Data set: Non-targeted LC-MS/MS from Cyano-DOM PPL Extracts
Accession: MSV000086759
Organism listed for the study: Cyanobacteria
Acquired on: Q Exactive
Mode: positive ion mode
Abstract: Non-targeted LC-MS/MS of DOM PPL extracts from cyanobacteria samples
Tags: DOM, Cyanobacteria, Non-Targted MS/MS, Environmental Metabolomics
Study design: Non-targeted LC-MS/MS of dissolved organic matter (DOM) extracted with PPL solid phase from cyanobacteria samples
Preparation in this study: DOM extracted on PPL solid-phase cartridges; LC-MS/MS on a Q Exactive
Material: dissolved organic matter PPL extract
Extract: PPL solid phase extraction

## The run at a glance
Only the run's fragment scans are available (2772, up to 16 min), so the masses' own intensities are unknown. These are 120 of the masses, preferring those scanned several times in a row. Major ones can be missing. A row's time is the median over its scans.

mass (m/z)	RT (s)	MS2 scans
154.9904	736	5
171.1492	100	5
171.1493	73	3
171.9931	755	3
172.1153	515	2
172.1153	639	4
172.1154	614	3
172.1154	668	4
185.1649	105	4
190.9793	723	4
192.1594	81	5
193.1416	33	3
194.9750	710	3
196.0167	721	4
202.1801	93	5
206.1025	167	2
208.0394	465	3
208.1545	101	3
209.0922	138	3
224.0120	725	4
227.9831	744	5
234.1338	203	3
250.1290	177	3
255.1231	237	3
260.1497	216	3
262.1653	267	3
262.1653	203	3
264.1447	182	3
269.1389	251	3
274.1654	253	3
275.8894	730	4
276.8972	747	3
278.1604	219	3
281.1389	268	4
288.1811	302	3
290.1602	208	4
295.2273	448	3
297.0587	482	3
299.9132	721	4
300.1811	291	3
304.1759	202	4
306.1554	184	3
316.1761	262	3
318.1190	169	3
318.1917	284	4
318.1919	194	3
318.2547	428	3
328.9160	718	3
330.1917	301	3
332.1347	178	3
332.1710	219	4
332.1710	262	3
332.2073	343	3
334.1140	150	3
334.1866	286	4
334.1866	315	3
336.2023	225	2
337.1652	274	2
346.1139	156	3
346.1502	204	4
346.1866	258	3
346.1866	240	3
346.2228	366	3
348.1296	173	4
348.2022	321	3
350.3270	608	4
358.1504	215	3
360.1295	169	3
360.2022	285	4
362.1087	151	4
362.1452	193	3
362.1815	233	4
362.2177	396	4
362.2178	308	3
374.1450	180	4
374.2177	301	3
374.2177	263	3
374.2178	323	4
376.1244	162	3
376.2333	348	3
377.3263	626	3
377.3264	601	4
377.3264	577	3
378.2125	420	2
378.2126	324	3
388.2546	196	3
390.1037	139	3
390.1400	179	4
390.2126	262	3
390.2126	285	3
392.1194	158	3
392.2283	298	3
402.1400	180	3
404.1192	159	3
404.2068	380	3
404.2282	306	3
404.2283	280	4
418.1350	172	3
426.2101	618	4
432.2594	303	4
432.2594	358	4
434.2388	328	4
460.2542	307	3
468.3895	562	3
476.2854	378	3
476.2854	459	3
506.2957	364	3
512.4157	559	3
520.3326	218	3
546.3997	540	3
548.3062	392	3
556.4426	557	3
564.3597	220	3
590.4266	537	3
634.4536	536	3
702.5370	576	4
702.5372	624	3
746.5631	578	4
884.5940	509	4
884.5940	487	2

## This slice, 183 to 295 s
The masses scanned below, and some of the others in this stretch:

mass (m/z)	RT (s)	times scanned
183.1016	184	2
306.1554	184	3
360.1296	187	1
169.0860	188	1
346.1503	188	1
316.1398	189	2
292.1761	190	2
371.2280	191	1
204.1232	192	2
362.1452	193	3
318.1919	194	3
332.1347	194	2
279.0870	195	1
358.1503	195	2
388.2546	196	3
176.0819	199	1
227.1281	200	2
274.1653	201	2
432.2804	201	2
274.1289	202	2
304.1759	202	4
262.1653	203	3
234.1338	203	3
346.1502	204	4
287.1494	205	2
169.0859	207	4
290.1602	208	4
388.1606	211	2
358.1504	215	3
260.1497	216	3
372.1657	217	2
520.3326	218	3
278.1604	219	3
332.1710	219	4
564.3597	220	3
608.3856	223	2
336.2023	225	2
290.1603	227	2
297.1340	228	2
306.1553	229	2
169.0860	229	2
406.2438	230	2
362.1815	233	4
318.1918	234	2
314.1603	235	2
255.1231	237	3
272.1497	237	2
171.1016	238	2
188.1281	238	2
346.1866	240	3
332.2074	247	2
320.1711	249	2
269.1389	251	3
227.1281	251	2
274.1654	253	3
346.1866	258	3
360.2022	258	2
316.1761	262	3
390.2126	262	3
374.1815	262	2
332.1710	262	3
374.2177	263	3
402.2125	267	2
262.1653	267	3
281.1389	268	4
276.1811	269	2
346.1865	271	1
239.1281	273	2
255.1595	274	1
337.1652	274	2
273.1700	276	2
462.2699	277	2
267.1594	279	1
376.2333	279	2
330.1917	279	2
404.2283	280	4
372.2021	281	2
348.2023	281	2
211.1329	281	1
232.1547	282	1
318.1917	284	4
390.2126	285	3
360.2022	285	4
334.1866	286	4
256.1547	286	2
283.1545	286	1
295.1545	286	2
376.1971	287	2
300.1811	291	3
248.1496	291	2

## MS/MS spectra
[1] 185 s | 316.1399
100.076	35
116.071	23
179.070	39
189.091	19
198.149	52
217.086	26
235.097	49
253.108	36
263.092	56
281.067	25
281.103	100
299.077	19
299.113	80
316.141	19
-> Assigned ions: 299.113 C14H19O7+, 281.103 C14H17O6+, 263.092 C14H15O5+, 198.149 C11H20NO2+. Ion formula C14H22NO7+; adduct and structure open. (p = 1.00)

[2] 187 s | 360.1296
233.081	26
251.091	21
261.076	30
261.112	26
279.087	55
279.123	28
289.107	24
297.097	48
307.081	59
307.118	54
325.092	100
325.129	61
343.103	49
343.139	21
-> Ion C15H22NO9+, likely [M+NH4]+ of C15H18O9; structure open. (p = 0.98)

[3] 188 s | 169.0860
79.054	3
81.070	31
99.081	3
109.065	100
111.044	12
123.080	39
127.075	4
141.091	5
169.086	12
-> Fragment formulas: 123.080 C8H11O+, 109.065 C7H9O+, 81.070 C6H9+. Ion formula C9H13O3+; adduct and structure open. (p = 1.00)

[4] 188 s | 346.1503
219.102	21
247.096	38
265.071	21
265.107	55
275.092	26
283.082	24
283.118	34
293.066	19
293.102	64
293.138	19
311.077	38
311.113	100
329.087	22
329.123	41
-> Ion C15H24NO8+, likely [M+NH4]+ of C15H20O8; structure open. (p = 0.97)

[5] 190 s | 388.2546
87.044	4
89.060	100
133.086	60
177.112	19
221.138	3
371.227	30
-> Octaethylene glycol, OCCOCCOCCOCCOCCOCCOCCOCCO; C16H34O9, [M+NH4]+. No standard was run. (p = 0.92). Class: Organooxygen compounds.
Structure candidates for C16H34O9 [M+NH4]+, most likely first:
- Octaethylene glycol, OCCOCCOCCOCCOCCOCCOCCOCCO 0.92
- something else 0.08

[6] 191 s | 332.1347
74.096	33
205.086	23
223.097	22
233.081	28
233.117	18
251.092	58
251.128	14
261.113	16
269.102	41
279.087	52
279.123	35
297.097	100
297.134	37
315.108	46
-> Fragments: 297.097 C14H17O7+, 279.087 C14H15O6+, 251.092 C13H15O5+. Ion formula C14H22NO8+; adduct and structure open. (p = 1.00)

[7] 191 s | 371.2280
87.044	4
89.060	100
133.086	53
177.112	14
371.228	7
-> Appears at about the same time as scan 5, and together they fit one molecule, C16H34O9, as [M+NH4]+ there and [M+H]+ here. Octaethylene glycol, OCCOCCOCCOCCOCCOCCOCCOCCO; C16H34O9, [M+H]+. No standard was run. (p = 0.92). Class: Organooxygen compounds.
Structure candidates for C16H34O9 [M+H]+, most likely first:
- Octaethylene glycol, OCCOCCOCCOCCOCCOCCOCCOCCO 0.92
- something else 0.08

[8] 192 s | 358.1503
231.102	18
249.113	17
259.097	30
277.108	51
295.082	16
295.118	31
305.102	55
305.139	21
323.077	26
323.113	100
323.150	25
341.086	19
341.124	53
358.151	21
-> Assigned product ions: 341.124 C16H21O8+, 323.113 C16H19O7+, 305.102 C16H17O6+. Ion C16H24NO8+, likely [M+NH4]+ of C16H20O8; structure open. (p = 0.97)

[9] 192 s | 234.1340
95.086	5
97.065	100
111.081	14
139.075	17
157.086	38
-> Peaks explained: 157.086 C8H13O3+, 97.065 C6H9O+. Ion C10H20NO5+, likely [M+NH4]+ of C10H16O5; structure open. (p = 0.97) Class: Lactones.

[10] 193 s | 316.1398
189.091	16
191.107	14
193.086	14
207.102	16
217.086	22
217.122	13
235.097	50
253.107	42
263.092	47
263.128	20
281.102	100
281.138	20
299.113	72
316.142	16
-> Fragment formulas: 299.113 C14H19O7+, 281.102 C14H17O6+. Ion C14H22NO7+, likely [M+NH4]+ of C14H18O7; structure open. (p = 0.99)

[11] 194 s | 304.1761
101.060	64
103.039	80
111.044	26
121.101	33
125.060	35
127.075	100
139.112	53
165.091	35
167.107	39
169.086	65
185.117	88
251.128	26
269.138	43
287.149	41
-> Ion C14H26NO6+, likely [M+NH4]+ of C14H22O6; structure open. (p = 0.99)

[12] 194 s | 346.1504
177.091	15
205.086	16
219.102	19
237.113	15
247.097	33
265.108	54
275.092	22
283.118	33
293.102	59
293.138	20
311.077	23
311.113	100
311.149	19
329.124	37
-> Ion C15H24NO8+, likely [M+NH4]+ of C15H20O8; structure open. (p = 0.99)

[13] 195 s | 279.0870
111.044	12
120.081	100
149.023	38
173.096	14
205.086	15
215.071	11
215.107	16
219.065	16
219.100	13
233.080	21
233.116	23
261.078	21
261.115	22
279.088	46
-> Ranked ion formulas (unconfirmed): C6H21N2O6P2+, score 0.12. Precursor loses H2O to 261.078, CH2O2 to 233.080, C2H4O2 to 219.065, C2H2O3 to 205.086. Fragments with one fitting formula: 120.081 C8H10N+.

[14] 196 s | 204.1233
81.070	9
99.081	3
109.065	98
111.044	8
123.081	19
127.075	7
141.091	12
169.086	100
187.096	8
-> Peaks explained: 169.086 C9H13O3+, 123.081 C8H11O+, 109.065 C7H9O+. Ion formula C9H18NO4+; adduct and structure open. (p = 1.00) Class: Lactones.

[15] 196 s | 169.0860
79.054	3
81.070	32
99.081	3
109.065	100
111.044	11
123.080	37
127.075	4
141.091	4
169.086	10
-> Ion formula C9H13O3+; adduct and structure open. (p = 1.00)

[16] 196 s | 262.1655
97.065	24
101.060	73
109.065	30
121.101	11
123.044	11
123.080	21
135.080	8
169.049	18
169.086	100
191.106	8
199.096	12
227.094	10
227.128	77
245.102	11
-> Fragments: 227.128 C12H19O4+, 169.086 C9H13O3+. Ion C12H24NO5+, likely [M+NH4]+ of C12H20O5; structure open. (p = 0.99)

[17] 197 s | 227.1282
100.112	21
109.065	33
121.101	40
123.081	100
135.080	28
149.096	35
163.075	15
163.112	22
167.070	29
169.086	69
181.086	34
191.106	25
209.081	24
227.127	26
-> Appears at about the same time as scan 16, and together they fit one molecule, C12H20O5, as [M+NH4]+ there and [M+H-H2O]+ here. So this ion is probably C12H19O4+.

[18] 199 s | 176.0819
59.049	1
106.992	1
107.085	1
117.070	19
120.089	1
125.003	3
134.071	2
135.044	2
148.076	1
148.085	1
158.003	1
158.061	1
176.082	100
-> Ion C9H10N3O+, likely [M+H]+ of C9H9N3O; structure open.

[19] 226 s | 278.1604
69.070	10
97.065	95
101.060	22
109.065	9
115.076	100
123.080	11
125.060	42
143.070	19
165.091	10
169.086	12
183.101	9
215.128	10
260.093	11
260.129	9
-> Fragment formulas: 115.076 C6H11O2+, 97.065 C6H9O+. Ion C12H24NO6+, likely [M+NH4]+ of C12H20O6; structure open. (p = 0.89)

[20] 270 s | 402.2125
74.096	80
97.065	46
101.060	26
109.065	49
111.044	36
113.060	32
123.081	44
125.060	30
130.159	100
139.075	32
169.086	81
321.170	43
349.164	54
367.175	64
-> Ion formula C19H32NO8+; adduct and structure open. (p = 1.00)

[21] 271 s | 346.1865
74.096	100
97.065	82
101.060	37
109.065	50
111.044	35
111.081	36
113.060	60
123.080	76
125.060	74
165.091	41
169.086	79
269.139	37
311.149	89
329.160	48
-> Peaks explained: 311.149 C16H23O6+, 169.086 C9H13O3+, 97.065 C6H9O+. Ion formula C16H28NO7+; adduct and structure open. (p = 0.99)

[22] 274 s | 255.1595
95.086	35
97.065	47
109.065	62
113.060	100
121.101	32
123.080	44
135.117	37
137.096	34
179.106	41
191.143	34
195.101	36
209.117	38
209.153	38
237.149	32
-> Assigned product ions: 209.117 C12H17O3+, 179.106 C11H15O2+, 123.080 C8H11O+, 113.060 C6H9O2+, 109.065 C7H9O+, 97.065 C6H9O+. Ion formula C14H23O4+; adduct and structure open. (p = 0.94)

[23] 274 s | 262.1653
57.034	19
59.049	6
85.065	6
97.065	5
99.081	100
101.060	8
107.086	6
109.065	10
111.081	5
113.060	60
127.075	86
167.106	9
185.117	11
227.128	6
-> Ion C12H24NO5+, likely [M+NH4]+ of C12H20O5; structure open. (p = 0.95)

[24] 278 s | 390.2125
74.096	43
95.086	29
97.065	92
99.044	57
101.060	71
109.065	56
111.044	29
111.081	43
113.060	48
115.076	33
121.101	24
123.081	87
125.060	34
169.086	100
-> Ion formula C18H32NO8+; adduct and structure open. (p = 0.91)

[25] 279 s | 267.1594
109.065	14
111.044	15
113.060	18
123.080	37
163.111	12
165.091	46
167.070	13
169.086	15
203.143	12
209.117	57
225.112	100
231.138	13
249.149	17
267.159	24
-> Fragment formulas: 225.112 C12H17O4+, 209.117 C12H17O3+, 165.091 C10H13O2+. Ion formula C15H23O4+; adduct and structure open. (p = 1.00)

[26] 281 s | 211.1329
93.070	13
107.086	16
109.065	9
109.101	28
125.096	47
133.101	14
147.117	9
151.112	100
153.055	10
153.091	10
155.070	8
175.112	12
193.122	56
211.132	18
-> Ion C12H19O3+, likely [M+H]+ of C12H18O3; structure open. (p = 0.76)

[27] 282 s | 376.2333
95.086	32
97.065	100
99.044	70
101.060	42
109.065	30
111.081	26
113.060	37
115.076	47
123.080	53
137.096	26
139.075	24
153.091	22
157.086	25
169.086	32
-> Assigned product ions: 123.080 C8H11O+, 115.076 C6H11O2+, 113.060 C6H9O2+, 101.060 C5H9O2+, 99.044 C5H7O2+, 97.065 C6H9O+. Ion formula C18H34NO7+; adduct and structure open. (p = 0.98)

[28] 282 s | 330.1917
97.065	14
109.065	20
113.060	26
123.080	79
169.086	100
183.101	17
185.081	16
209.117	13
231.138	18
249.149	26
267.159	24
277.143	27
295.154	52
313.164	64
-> Assigned product ions: 313.164 C16H25O6+, 295.154 C16H23O5+, 277.143 C16H21O4+, 249.149 C15H21O3+, 169.086 C9H13O3+, 123.080 C8H11O+. Ion formula C16H28NO6+; adduct and structure open. (p = 1.00)

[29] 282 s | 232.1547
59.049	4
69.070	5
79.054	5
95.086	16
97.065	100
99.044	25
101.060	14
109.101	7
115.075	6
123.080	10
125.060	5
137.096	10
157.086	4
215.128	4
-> Ion formula C11H22NO4+; adduct and structure open. (p = 1.00)

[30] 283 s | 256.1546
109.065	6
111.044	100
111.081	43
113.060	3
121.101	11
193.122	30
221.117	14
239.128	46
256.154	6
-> Ion formula C13H22NO4+; adduct and structure open. (p = 1.00)

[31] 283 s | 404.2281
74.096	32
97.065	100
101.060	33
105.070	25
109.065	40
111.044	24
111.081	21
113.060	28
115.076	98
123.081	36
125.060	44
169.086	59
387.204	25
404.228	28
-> Ion formula C19H34NO8+; adduct and structure open. (p = 0.92)

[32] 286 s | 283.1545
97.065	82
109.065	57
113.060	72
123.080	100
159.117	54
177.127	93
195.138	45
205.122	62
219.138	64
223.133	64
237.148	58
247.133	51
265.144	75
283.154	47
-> Fragment formulas: 177.127 C12H17O+, 123.080 C8H11O+. Ion formula C15H23O5+; adduct and structure open. (p = 1.00)

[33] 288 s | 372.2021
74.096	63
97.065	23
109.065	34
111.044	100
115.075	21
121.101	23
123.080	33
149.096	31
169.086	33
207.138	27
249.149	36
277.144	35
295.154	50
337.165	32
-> Ion formula C18H30NO7+; adduct and structure open. (p = 0.97)

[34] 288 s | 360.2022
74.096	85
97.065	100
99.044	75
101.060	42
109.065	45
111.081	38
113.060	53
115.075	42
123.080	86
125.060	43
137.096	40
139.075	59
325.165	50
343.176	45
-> Peaks explained: 123.080 C8H11O+, 99.044 C5H7O2+, 97.065 C6H9O+. Ion formula C17H30NO7+; adduct and structure open. (p = 0.97)

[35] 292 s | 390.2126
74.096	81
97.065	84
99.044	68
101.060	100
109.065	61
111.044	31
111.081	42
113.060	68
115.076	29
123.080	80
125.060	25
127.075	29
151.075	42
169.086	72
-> Fragment formulas: 169.086 C9H13O3+, 123.080 C8H11O+, 113.060 C6H9O2+, 101.060 C5H9O2+, 99.044 C5H7O2+, 97.065 C6H9O+. Ion formula C18H32NO8+; adduct and structure open. (p = 0.91)

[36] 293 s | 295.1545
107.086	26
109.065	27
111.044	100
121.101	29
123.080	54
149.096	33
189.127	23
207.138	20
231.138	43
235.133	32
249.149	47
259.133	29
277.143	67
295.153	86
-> Best ion formula, uncertain: C16H23O5+. (p = 0.89)

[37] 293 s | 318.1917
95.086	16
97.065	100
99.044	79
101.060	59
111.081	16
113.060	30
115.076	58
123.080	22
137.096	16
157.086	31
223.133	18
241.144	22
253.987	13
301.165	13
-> Peaks explained: 157.086 C8H13O3+, 115.076 C6H11O2+, 113.060 C6H9O2+, 101.060 C5H9O2+, 99.044 C5H7O2+, 97.065 C6H9O+. Ion formula C15H28NO6+; adduct and structure open. (p = 0.98)

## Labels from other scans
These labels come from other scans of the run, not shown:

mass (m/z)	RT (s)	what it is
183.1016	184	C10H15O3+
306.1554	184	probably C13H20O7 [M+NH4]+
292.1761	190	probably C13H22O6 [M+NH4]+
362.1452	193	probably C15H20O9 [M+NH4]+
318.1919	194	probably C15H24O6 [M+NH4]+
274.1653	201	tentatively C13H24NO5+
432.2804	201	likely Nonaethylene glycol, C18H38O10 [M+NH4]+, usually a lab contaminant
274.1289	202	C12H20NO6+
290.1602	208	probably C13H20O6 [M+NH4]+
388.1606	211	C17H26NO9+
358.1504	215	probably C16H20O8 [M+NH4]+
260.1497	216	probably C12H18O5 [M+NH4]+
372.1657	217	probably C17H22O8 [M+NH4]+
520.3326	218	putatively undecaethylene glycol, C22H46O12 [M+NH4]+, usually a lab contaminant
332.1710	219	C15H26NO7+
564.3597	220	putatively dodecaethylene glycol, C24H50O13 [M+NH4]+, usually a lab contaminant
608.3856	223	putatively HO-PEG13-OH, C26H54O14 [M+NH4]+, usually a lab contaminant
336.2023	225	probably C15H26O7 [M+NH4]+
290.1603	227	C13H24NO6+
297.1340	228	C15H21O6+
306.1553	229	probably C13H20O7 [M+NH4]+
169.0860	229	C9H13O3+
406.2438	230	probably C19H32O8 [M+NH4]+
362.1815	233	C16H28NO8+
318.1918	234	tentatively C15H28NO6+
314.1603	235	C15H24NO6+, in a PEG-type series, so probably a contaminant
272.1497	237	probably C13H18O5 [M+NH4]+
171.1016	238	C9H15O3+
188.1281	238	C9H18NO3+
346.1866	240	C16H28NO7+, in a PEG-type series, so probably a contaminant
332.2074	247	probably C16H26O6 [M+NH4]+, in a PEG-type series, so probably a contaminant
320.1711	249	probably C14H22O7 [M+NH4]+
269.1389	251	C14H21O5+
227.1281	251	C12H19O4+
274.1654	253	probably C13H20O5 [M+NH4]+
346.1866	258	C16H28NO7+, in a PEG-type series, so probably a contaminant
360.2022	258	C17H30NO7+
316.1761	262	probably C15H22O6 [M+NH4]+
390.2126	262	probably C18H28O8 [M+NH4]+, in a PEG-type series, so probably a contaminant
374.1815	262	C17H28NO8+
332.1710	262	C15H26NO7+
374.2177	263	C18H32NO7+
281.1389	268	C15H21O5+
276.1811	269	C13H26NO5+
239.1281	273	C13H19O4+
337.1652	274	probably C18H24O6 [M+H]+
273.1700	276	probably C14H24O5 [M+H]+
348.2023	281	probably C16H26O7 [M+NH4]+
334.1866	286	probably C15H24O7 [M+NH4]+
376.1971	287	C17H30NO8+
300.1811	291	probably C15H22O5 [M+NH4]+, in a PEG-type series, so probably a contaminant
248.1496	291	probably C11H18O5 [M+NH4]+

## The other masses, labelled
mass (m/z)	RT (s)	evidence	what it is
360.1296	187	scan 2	probably C15H18O9 [M+NH4]+
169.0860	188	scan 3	C9H13O3+
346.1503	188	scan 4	probably C15H20O8 [M+NH4]+
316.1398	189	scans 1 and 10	probably C14H18O7 [M+NH4]+
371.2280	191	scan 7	Octaethylene glycol, C16H34O9 [M+H]+, usually a lab contaminant
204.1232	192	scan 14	C9H18NO4+
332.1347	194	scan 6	C14H22NO8+
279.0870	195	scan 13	unlabelled
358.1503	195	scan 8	probably C16H20O8 [M+NH4]+
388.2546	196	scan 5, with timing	probably [M+NH4]+ of the molecule that gives 371.2280 (Octaethylene glycol), usually a lab contaminant
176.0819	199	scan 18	probably C9H9N3O [M+H]+
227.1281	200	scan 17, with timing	probably [M+H-H2O]+ of the molecule that gives 262.1653 (C12H20O5)
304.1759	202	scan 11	probably C14H22O6 [M+NH4]+
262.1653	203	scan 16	probably C12H20O5 [M+NH4]+
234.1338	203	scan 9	probably C10H16O5 [M+NH4]+
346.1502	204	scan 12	probably C15H20O8 [M+NH4]+
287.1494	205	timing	probably [M+H]+ of the molecule that gives 304.1759 (C14H22O6)
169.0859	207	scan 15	C9H13O3+
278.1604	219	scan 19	probably C12H20O6 [M+NH4]+
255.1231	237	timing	probably [M+H]+ of the molecule that gives 272.1497 (C13H18O5)
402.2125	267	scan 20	C19H32NO8+, in a PEG-type series, so probably a contaminant
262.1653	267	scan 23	probably C12H20O5 [M+NH4]+
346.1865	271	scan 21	C16H28NO7+, in a PEG-type series, so probably a contaminant
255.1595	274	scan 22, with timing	probably [M+H-H2O]+ of the molecule that gives 273.1700 (C14H24O5)
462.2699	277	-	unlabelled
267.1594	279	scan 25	C15H23O4+
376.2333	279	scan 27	C18H34NO7+, in a PEG-type series, so probably a contaminant
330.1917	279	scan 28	C16H28NO6+
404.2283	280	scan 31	C19H34NO8+
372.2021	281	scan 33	C18H30NO7+
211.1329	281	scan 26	probably C12H18O3 [M+H]+
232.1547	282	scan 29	C11H22NO4+
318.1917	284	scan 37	C15H28NO6+
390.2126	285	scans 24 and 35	C18H32NO8+, in a PEG-type series, so probably a contaminant
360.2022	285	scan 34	C17H30NO7+
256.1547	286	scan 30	C13H22NO4+, in a PEG-type series, so probably a contaminant
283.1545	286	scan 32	C15H23O5+
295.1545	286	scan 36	tentatively C16H23O5+

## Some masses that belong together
- At 191 s, 2 masses probably come from one molecule, Octaethylene glycol (C16H34O9), usually a lab contaminant: 371.2280 [M+H]+ and 388.2546 [M+NH4]+.
- At 202 s, 2 masses probably come from one molecule, C14H22O6: 304.1759 [M+NH4]+ and 287.1494 [M+H]+.
- At 203 s, 2 masses probably come from one molecule, C12H20O5: 262.1653 [M+NH4]+ and 227.1281 [M+H-H2O]+.
- At 237 s, 2 masses probably come from one molecule, C13H18O5: 272.1497 [M+NH4]+ and 255.1231 [M+H]+.
- At 276 s, 2 masses probably come from one molecule, C14H24O5: 273.1700 [M+H]+ and 255.1595 [M+H-H2O]+.